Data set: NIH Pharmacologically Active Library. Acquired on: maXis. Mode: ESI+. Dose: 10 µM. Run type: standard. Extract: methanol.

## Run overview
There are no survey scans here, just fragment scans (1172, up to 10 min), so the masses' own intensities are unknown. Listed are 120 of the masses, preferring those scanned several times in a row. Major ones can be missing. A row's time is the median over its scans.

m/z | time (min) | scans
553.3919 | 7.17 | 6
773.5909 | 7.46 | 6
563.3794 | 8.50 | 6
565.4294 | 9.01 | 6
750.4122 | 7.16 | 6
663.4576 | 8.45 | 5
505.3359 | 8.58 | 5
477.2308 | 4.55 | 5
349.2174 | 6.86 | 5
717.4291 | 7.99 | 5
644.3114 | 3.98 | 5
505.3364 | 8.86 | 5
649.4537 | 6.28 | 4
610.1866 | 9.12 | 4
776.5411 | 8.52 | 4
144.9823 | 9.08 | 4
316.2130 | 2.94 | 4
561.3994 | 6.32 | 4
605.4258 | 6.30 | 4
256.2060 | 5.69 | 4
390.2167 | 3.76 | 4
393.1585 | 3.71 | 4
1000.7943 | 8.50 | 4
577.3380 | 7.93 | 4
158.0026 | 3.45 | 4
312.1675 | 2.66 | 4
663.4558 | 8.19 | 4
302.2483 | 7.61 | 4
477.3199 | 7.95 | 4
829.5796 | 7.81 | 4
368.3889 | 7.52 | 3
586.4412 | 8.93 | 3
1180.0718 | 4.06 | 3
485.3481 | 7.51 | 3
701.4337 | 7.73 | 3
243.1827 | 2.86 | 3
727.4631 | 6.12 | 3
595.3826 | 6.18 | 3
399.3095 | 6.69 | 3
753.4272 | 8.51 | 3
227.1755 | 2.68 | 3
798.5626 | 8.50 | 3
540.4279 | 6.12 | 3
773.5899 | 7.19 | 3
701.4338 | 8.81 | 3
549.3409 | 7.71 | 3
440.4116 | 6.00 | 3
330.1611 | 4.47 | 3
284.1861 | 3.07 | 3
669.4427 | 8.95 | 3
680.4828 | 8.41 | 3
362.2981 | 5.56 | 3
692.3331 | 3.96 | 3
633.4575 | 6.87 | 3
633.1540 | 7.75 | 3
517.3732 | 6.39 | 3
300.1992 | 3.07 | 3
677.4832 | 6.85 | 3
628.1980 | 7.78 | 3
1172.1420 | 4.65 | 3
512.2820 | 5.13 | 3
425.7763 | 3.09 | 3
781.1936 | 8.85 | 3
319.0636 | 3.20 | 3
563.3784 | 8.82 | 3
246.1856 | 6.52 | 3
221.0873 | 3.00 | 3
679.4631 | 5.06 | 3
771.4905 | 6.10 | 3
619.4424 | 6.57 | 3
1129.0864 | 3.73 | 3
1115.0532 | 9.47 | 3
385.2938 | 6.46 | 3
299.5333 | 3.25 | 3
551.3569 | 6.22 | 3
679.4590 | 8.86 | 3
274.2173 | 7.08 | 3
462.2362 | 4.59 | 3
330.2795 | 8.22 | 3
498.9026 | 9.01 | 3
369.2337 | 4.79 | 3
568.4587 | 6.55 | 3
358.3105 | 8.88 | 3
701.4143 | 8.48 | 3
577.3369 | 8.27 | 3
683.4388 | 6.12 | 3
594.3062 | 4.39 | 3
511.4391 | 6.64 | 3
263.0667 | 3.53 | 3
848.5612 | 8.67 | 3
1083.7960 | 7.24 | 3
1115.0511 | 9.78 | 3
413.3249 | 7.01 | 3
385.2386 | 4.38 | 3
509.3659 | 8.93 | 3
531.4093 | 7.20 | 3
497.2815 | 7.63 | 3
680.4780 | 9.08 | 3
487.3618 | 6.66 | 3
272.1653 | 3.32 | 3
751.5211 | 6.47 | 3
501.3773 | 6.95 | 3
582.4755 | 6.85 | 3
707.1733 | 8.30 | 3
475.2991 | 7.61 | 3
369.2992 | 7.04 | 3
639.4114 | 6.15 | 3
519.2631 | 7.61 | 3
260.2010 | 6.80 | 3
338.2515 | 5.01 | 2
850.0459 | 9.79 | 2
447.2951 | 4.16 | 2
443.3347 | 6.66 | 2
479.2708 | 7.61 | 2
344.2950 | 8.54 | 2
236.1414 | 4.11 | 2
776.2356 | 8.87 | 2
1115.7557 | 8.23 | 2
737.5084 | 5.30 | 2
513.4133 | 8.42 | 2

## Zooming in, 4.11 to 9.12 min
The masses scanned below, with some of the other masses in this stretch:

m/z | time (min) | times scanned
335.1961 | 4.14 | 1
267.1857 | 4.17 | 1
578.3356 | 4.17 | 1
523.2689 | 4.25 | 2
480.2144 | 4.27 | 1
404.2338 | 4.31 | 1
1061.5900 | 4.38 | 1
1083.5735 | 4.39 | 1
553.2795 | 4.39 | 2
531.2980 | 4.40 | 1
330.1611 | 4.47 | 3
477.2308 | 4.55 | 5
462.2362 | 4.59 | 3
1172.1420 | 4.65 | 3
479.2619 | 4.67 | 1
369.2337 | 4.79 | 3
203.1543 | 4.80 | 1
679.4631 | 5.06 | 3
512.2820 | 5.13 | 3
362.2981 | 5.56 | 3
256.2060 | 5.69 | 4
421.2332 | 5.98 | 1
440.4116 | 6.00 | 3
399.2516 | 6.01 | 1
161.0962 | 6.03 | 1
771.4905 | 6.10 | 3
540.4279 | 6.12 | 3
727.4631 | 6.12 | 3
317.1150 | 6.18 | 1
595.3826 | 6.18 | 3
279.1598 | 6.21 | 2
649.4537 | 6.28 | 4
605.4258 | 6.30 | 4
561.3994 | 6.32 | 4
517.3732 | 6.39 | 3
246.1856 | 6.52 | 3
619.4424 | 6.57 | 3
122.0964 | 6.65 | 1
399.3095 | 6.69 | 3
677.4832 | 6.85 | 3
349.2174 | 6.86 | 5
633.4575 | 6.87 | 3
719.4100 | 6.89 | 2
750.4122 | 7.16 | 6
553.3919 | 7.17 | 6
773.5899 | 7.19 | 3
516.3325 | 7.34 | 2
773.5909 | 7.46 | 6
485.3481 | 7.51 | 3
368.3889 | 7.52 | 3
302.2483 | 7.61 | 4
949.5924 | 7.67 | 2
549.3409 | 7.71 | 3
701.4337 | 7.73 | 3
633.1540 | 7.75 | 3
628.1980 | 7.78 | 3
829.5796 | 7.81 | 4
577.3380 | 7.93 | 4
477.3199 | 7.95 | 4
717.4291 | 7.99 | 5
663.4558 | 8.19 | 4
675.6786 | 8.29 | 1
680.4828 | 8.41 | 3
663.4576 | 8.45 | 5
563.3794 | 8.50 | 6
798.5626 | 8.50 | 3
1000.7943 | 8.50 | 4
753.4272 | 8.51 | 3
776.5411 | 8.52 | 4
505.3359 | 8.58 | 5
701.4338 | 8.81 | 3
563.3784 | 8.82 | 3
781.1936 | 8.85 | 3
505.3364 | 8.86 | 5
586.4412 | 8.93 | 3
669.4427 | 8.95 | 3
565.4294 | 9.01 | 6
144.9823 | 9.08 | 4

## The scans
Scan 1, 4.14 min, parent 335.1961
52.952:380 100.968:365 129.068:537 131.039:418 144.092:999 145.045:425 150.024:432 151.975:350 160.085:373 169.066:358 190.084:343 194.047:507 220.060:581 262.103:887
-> [M+H]+ of C18H26N2O4, probably Nitrocaramiphen, CCN(CC)CCOC(=O)C1(c2ccc([N+](=O)[O-])cc2)CCCC1. Much of the strong signal is not assigned to this ion.

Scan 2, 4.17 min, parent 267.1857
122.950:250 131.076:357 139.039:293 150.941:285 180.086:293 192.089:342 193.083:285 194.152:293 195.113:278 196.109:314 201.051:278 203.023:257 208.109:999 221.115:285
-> Ion formula C18H23N2+; adduct and structure open. A better scan would help confirm this. Much of the strong signal is not assigned to this ion.

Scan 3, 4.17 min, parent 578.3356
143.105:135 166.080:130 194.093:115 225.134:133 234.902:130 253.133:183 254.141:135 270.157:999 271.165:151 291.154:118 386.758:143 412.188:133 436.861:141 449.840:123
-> [M+H]+ of C32H43N5O5; a weak lead is Dihydroergocryptine, CC(C)CC1C(=O)N2CCCC2C2(O)OC(NC(=O)C3CC4c5cccc6[nH]cc(c56)CC4N(C)C3)(C(C)C)C(=O)N12 or something close to it. Confidence 0.57. Likely class: Ergoline and derivatives.
Peak assignments:
  143.105: C8H15O2+
  166.080: C4H12N3O4+
  194.093: C9H12N3O2+
  225.134: C10H17N4O2+
  253.133: C16H17N2O+
  271.165: C13H23N2O4+
  412.188: C22H26N3O5+ (C10H18N2 lost)

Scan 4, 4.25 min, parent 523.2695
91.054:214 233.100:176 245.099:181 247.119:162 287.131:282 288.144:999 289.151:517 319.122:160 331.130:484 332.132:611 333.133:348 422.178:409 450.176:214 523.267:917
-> Tentatively COc1cc2nc(N3CCN(C(=O)OCc4ccccc4)C(C(=O)NC(C)(C)C)C3)nc(N)c2cc1OC (C27H34N6O5, [M+H]+). Confidence 0.60.
Structure candidates for C27H34N6O5 [M+H]+, most likely first:
  COc1cc2nc(N3CCN(C(=O)OCc4ccccc4)C(C(=O)NC(C)(C)C)C3)nc(N)c2cc1OC 0.60
  COc1cc2nc(N3CCN(C(=O)OCc4ccccc4)CC3C(=O)NC(C)(C)C)nc(N)c2cc1OC 0.15
  other 0.25
Peak assignments:
  91.054: C7H7+
  245.099: C7H13N6O4+
  247.119: C12H15N4O2+
  288.144: C14H18N5O2+
  319.122: C18H15N4O2+
  332.132: C15H18N5O4+ (C12H17NO lost)
  422.178: C22H24N5O4+ (C5H11NO lost)
  450.176: C23H24N5O5+ (C4H11N lost)
  523.267: C27H35N6O5+ precursor

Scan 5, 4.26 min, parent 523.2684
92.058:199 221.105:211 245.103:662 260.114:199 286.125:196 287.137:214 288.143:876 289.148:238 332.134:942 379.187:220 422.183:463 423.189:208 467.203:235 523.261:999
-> [M+H]+ of C27H34N6O5, probably COc1cc2nc(N3CCN(C(=O)OCc4ccccc4)C(C(=O)NC(C)(C)C)C3)nc(N)c2cc1OC. Confidence 0.83.
Structure candidates for C27H34N6O5 [M+H]+, most likely first:
  COc1cc2nc(N3CCN(C(=O)OCc4ccccc4)C(C(=O)NC(C)(C)C)C3)nc(N)c2cc1OC 0.83
  other 0.17
Peak assignments:
  245.103: C12H13N4O2+
  260.114: C12H14N5O2+
  288.143: C14H18N5O2+
  332.134: C15H18N5O4+ (C12H17NO lost)
  422.183: C22H24N5O4+ (C5H11NO lost)
  467.203: C23H27N6O5+ (C4H8 lost)
  523.261: C27H35N6O5+ precursor

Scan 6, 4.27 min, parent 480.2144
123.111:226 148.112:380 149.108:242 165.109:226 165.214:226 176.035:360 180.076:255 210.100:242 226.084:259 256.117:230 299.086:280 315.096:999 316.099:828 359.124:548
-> Tentatively Nicardipine, COC(=O)C1=C(C)NC(C)=C(C(=O)OCCN(C)Cc2ccccc2)C1c1cccc([N+](=O)[O-])c1 (C26H29N3O6, [M+H]+). Confidence 0.61. Likely class: Pyridines and derivatives.
Structure candidates for C26H29N3O6 [M+H]+, most likely first:
  Nicardipine, COC(=O)C1=C(C)NC(C)=C(C(=O)OCCN(C)Cc2ccccc2)C1c1cccc([N+](=O)[O-])c1 0.64
  CNC(C)C(OC(=O)C1=C(C)NC(C)=C(C(=O)OC)C1c1cccc([N+](=O)[O-])c1)c1ccccc1 0.05
  COC(=O)C1=C(C)NC(C)=C(C(=O)OCCN(C)Cc2ccccc2)C1c1ccc([N+](=O)[O-])cc1 0.03
  COC(=O)C1C(C)=NC(C)=C(C(=O)OCCN(C)Cc2ccccc2)C1c1cccc([N+](=O)[O-])c1 0.03
  other 0.25
Peak assignments:
  148.112: C10H14N+
  149.108: C9H13N2+
  176.035: C9H6NO3+
  180.076: C8H10N3O2+
  226.084: C14H12NO2+
  256.117: C12H18NO5+
  315.096: C16H15N2O5+ (C10H15NO lost)

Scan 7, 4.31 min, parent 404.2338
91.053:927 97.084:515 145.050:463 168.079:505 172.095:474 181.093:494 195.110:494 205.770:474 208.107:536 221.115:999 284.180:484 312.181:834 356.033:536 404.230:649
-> Tentatively metergoline, CN1CC(CNC(=O)OCc2ccccc2)CC2c3cccc4c3c(cn4C)CC21 (C25H29N3O2, [M+H]+). Confidence 0.61.
Structure candidates for C25H29N3O2 [M+H]+, most likely first:
  metergoline, CN1CC(CNC(=O)OCc2ccccc2)CC2c3cccc4c3c(cn4C)CC21 0.61
  CN1CC(C(Cc2ccccc2)OC(N)=O)CC2c3cccc4c3c(cn4C)CC21 0.07
  other 0.32
Peak assignments:
  91.053: C7H7+
  168.079: C12H10N+
  195.110: C10H15N2O2+
  208.107: C10H14N3O2+ (C15H16 lost)
  404.230: C25H30N3O2+ precursor

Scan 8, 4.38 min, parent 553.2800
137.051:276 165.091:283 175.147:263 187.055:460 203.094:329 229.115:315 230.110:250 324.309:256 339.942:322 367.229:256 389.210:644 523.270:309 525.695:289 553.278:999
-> Ion formula C30H42NaO8+; adduct and structure open. This ion alone may not settle the call.

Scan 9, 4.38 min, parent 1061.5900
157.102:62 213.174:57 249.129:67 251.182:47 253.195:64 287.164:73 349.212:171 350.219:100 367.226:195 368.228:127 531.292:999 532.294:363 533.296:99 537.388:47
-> Ion formula probably C60H85O16+. This ion alone may not settle the call. Much of the strong signal is not assigned to this ion.

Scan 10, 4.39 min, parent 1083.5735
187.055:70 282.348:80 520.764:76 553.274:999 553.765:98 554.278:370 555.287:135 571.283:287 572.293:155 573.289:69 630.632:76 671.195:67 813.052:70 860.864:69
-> Ion formula C60H84NaO16+; adduct and structure open. This ion alone may not settle the call. Much of the strong signal is not assigned to this ion.

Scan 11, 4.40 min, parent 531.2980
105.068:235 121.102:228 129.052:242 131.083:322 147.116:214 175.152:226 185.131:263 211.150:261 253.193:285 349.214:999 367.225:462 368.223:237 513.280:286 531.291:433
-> [M+H]+ of C30H42O8; a weak lead is Proscillaridin, CC1OC(OC2C=C3CCC4C(CCC5(C)C(c6ccc(=O)oc6)CCC45O)C3(C)CC2)C(O)C(O)C1O or something close to it. Confidence 0.61. Likely class: Steroids and steroid derivatives.
Peak assignments:
  105.068: C8H9+
  121.102: C9H13+
  147.116: C11H15+
  185.131: C14H17+
  211.150: C16H19+
  253.193: C19H25+
  349.214: C24H29O2+ (C6H14O6 lost)
  367.225: C24H31O3+ (C6H12O5 lost)
  513.280: C30H41O7+ (H2O lost)
  531.291: C30H43O8+ precursor

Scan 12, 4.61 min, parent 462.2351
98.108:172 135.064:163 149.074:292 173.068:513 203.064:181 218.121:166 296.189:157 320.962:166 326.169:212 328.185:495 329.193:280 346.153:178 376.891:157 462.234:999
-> Ion formula C28H30F2N3O+; adduct and structure open. Confidence 1.00.
Peak assignments:
  203.064: C13H9F2+
  462.234: C28H30F2N3O+ precursor

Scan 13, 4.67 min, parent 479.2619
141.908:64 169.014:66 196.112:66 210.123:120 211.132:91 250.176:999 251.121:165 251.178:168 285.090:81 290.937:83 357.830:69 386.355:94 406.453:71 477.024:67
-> [M+NH4]+ of C28H29F2N3O; a weak lead is pimozide, O=c1[nH]c2ccccc2n1C1CCN(CCCC(c2ccc(F)cc2)c2ccc(F)cc2)CC1 or something close to it. This ion alone may not settle the call. Confidence 0.52.

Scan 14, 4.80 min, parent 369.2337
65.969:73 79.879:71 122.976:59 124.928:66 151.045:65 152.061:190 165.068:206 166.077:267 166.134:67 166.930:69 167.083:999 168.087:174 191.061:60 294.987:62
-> Tentatively Cinnarizine, C(=Cc1ccccc1)CN1CCN(C(c2ccccc2)c2ccccc2)CC1 (C26H28N2, [M+H]+). Much of the strong signal is not assigned to this ion.

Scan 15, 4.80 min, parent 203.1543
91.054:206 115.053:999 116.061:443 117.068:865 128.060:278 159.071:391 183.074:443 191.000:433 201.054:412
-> Ion formula probably C13H19N2+. Confidence 0.78.
Structure candidates for C13H18N2 [M+H]+, most likely first:
  1-methyl-4-[(E)-2-phenylethenyl]diazinane, CN1CCC(C=Cc2ccccc2)CN1 0.09
  1-[(E)-3-phenylprop-2-enyl]piperazine, C(=Cc1ccccc1)CN1CCNCC1 0.04
  other 0.87
Peak assignments:
  91.054: C7H7+ (C6H12N2 lost)
  115.053: C9H7+ (C4H12N2 lost)
  117.068: C9H9+ (C4H10N2 lost)

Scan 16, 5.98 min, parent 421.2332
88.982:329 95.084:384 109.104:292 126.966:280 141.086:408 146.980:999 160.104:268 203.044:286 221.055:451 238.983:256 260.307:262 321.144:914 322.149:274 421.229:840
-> Tentatively Tri(butoxyethyl)phosphate, CCCCOCCOP(=O)(OCCOCCCC)OCCOCCCC (C18H39O7P, [M+Na]+).

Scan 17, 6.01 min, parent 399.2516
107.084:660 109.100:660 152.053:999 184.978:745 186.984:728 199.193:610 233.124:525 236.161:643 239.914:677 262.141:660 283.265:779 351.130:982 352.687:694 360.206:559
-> Comes out with scan 16, and together they fit one molecule, C18H39O7P, as [M+Na]+ there and [M+H]+ here. That would make the ion C18H40O7P+.

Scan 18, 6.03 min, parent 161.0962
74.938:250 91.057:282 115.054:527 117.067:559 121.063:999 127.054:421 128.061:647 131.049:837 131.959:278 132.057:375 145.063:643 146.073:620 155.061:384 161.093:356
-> Ion formula C11H13O+; adduct and structure open. Confidence 1.00.
Peak assignments:
  115.054: C9H7+ (C2H6O lost)
  121.063: C8H9O+ (C3H4 lost)
  127.054: C10H7+
  131.049: C9H7O+ (C2H6 lost)
  145.063: C10H9O+ (CH4 lost)

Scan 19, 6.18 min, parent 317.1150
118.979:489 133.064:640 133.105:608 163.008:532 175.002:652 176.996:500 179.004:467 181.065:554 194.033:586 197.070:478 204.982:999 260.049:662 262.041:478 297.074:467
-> Ion formula probably C16H22KO4+. This ion alone may not settle the call. Much of the strong signal is not assigned to this ion.

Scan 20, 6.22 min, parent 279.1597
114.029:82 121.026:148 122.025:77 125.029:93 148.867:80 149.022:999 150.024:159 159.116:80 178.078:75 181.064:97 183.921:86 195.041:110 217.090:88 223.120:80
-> Ion formula C16H23O4+; adduct and structure open. Confidence 0.99. Likely class: Benzene and substituted derivatives.
Structure candidates for C16H22O4 [M+H]+, most likely first:
  Dibutyl phthalate, CCCCOC(=O)c1ccccc1C(=O)OCCCC 0.25
  Diisobutyl phthalate, CC(C)COC(=O)c1ccccc1C(=O)OCC(C)C 0.04
  other 0.71
Peak assignments:
  121.026: C7H5O2+ (C9H18O2 lost)
  149.022: C8H5O3+ (C8H18O lost)
  159.116: C12H15+ (C4H8O4 lost)
  181.064: C13H9O+

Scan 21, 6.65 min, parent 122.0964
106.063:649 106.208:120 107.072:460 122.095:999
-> Tentatively N,N-Dimethylaniline, CN(C)c1ccccc1 (C8H11N, [M+H]+). Confidence 0.58. Likely class: Pyridines and derivatives.
Structure candidates for C8H11N [M+H]+, most likely first:
  N,N-Dimethylaniline, CN(C)c1ccccc1 0.58
  2,4,6-Trimethylpyridine, Cc1cc(C)nc(C)c1 0.05
  other 0.37
Peak assignments:
  106.063: C7H8N+ (CH4 lost)
  122.095: C8H12N+ precursor

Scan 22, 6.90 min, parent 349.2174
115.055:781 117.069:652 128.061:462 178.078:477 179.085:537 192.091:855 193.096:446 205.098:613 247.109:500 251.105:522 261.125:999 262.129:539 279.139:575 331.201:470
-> Tentatively Arotinoid acid, CC(=Cc1ccc(C(=O)O)cc1)c1ccc2c(c1)C(C)(C)CCC2(C)C (C24H28O2, [M+H]+). Confidence 0.57.
Structure candidates for C24H28O2 [M+H]+, most likely first:
  Arotinoid acid, CC(=Cc1ccc(C(=O)O)cc1)c1ccc2c(c1)C(C)(C)CCC2(C)C 0.57
  CC(=Cc1cccc(C(=O)O)c1)c1ccc2c(c1)C(C)(C)CCC2(C)C 0.11
  CC(=Cc1ccc2c(c1)C(C)(C)CCC2(C)C)c1ccc(C(=O)O)cc1 0.07
  other 0.25
Peak assignments:
  115.055: C9H7+
  117.069: C9H9+
  179.085: C14H11+ (C10H18O2 lost)
  205.098: C16H13+ (C8H16O2 lost)
  247.109: C18H15O+ (C6H14O lost)
  251.105: C17H15O2+ (C7H14 lost)
  261.125: C19H17O+ (C5H12O lost)
  279.139: C19H19O2+ (C5H10 lost)
  331.201: C24H27O+ (H2O lost)

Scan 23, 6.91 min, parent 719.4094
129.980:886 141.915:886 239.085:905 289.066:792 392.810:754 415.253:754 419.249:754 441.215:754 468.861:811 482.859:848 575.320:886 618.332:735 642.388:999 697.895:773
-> Ion formula probably C48H56NaO4+. This ion alone may not settle the call. Much of the strong signal is not assigned to this ion.

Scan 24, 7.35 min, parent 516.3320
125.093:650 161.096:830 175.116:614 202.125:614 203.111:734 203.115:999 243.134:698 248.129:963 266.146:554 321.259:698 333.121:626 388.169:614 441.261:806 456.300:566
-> Likely formula C28H47NO6 ([M+Na]+, ion C28H47NNaO6+). A better scan would help confirm this. Confidence 0.77.
Peak assignments:
  125.093: C6H14NaO+
  161.096: C11H13O+
  243.134: C14H20NaO2+
  248.129: C14H18NO3+
  321.259: C17H37O5+ (C11H10NNaO lost)
  388.169: C19H27NNaO6+ (C9H20 lost)
  441.261: C25H38NaO5+ (C3H9NO lost)

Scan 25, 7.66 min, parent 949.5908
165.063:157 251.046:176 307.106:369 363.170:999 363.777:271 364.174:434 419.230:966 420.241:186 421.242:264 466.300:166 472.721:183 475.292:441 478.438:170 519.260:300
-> Ion formula probably C56H87O8P2+. This ion alone may not settle the call. Confidence 0.66.

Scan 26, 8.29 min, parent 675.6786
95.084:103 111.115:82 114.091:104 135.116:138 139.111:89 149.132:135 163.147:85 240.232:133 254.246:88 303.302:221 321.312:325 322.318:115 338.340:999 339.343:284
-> Ion formula C44H87N2O2+; adduct and structure open. Confidence 0.97.
Peak assignments:
  95.084: C7H11+
  111.115: C8H15+
  114.091: C6H12NO+
  135.116: C10H15+
  139.111: C9H15O+
  149.132: C11H17+
  163.147: C12H19+
  240.232: C15H30NO+
  254.246: C16H32NO+
  321.312: C22H41O+
  338.340: C22H44NO+

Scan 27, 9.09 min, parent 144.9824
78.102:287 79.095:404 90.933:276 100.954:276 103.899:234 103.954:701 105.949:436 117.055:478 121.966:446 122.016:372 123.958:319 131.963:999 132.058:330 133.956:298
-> Likely inorganic or metal-containing ion. A better scan would help confirm this. Confidence 0.78.

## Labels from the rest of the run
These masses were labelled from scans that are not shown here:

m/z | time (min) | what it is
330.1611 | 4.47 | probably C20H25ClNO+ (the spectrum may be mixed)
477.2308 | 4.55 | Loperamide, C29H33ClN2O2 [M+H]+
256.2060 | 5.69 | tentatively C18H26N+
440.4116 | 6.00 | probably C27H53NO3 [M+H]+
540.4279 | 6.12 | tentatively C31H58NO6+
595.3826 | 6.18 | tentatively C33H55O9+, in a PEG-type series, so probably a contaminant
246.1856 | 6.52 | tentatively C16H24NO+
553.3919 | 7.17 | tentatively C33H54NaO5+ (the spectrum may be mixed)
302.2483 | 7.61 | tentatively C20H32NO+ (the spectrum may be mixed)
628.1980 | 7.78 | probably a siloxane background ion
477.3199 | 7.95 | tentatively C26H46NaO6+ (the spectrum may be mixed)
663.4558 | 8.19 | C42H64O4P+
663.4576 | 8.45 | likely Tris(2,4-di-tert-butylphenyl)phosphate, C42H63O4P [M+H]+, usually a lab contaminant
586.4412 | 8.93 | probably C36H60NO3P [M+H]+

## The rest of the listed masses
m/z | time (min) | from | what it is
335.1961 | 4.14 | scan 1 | likely Nitrocaramiphen, C18H26N2O4 [M+H]+ (the spectrum may be mixed)
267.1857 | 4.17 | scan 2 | probably C18H23N2+ (the spectrum may be mixed)
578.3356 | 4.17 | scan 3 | tentatively Dihydroergocryptine or an isomer, C32H43N5O5 [M+H]+
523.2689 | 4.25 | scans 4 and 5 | likely COc1cc2nc(N3CCN(C(=O)OCc4ccccc4)C(C(=O)NC(C)(C)C)C3)nc(N)c2cc1OC, C27H34N6O5 [M+H]+
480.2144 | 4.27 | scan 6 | tentatively Nicardipine, C26H29N3O6 [M+H]+
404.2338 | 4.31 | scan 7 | tentatively metergoline, C25H29N3O2 [M+H]+
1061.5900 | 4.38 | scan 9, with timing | probably [2M+H]+ of the molecule that gives 531.2980 (tentatively Proscillaridin or an isomer)
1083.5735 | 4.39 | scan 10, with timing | probably [2M+Na]+ of the molecule that gives 531.2980 (tentatively Proscillaridin or an isomer)
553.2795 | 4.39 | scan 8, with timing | probably [M+Na]+ of the molecule that gives 531.2980 (tentatively Proscillaridin or an isomer)
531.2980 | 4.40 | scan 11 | tentatively Proscillaridin or an isomer, C30H42O8 [M+H]+
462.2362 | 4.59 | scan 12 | C28H30F2N3O+
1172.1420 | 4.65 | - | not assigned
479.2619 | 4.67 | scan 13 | tentatively pimozide or an isomer, C28H29F2N3O [M+NH4]+
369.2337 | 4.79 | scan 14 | tentatively Cinnarizine, C26H28N2 [M+H]+ (the spectrum may be mixed)
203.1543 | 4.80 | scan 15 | tentatively C13H19N2+
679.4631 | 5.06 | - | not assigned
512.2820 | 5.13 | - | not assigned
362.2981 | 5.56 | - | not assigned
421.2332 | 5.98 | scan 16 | tentatively Tri(butoxyethyl)phosphate, C18H39O7P [M+Na]+, usually a lab contaminant
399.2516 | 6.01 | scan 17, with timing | probably [M+H]+ of the molecule that gives 421.2332 (tentatively Tri(butoxyethyl)phosphate), usually a lab contaminant
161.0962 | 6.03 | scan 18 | C11H13O+
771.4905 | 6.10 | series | likely an ethoxylated polymer, one of a series 44.026 Da apart in neutral mass
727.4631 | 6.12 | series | likely an ethoxylated polymer, one of a series 44.026 Da apart in neutral mass
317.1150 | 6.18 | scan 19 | tentatively C16H22KO4+ (the spectrum may be mixed)
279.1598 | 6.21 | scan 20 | C16H23O4+
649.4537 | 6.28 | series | likely an ethoxylated polymer, one of a series 44.026 Da apart in neutral mass
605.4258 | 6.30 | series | likely an ethoxylated polymer, one of a series 44.026 Da apart in neutral mass
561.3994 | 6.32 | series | likely an ethoxylated polymer, one of a series 44.026 Da apart in neutral mass
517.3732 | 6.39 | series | likely an ethoxylated polymer, one of a series 44.026 Da apart in neutral mass
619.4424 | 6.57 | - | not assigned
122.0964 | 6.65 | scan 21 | tentatively N,N-Dimethylaniline, C8H11N [M+H]+, usually a lab contaminant
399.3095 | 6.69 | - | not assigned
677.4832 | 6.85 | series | likely an ethoxylated polymer, one of a series 44.026 Da apart in neutral mass
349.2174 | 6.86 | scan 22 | tentatively Arotinoid acid, C24H28O2 [M+H]+
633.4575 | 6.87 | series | likely an ethoxylated polymer, one of a series 44.026 Da apart in neutral mass
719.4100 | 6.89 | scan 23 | tentatively C48H56NaO4+ (the spectrum may be mixed)
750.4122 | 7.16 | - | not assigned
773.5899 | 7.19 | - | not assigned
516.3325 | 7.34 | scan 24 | probably C28H47NO6 [M+Na]+
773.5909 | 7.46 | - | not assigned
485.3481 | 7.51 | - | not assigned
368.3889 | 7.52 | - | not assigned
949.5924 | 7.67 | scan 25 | tentatively C56H87O8P2+
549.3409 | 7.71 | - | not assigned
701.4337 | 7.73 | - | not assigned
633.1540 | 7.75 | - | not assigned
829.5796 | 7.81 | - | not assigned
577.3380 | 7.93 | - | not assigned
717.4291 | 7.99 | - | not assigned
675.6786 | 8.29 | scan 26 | C44H87N2O2+
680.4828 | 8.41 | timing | probably [M+NH4]+ of the molecule that gives 663.4576 (likely Tris(2,4-di-tert-butylphenyl)phosphate), usually a lab contaminant
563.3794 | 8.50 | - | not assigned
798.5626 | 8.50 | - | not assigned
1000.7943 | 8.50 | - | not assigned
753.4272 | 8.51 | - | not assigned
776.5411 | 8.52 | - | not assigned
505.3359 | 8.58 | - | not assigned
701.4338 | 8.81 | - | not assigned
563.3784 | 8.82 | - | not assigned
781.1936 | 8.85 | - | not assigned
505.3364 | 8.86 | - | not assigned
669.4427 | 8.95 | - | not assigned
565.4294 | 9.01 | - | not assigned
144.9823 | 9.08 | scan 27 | probably an inorganic or metal-containing ion

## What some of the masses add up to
- At 4.40 min, 4 masses probably come from one molecule, tentatively Proscillaridin or an isomer (C30H42O8): 531.2980 [M+H]+, 553.2795 [M+Na]+, 1061.5900 [2M+H]+ and 1083.5735 [2M+Na]+.
- At 5.98 min, 2 masses probably come from one molecule, tentatively Tri(butoxyethyl)phosphate (C18H39O7P), usually a lab contaminant: 421.2332 [M+Na]+ and 399.2516 [M+H]+.
- At 8.45 min, 2 masses probably come from one molecule, likely Tris(2,4-di-tert-butylphenyl)phosphate (C42H63O4P), usually a lab contaminant: 663.4576 [M+H]+ and 680.4828 [M+NH4]+.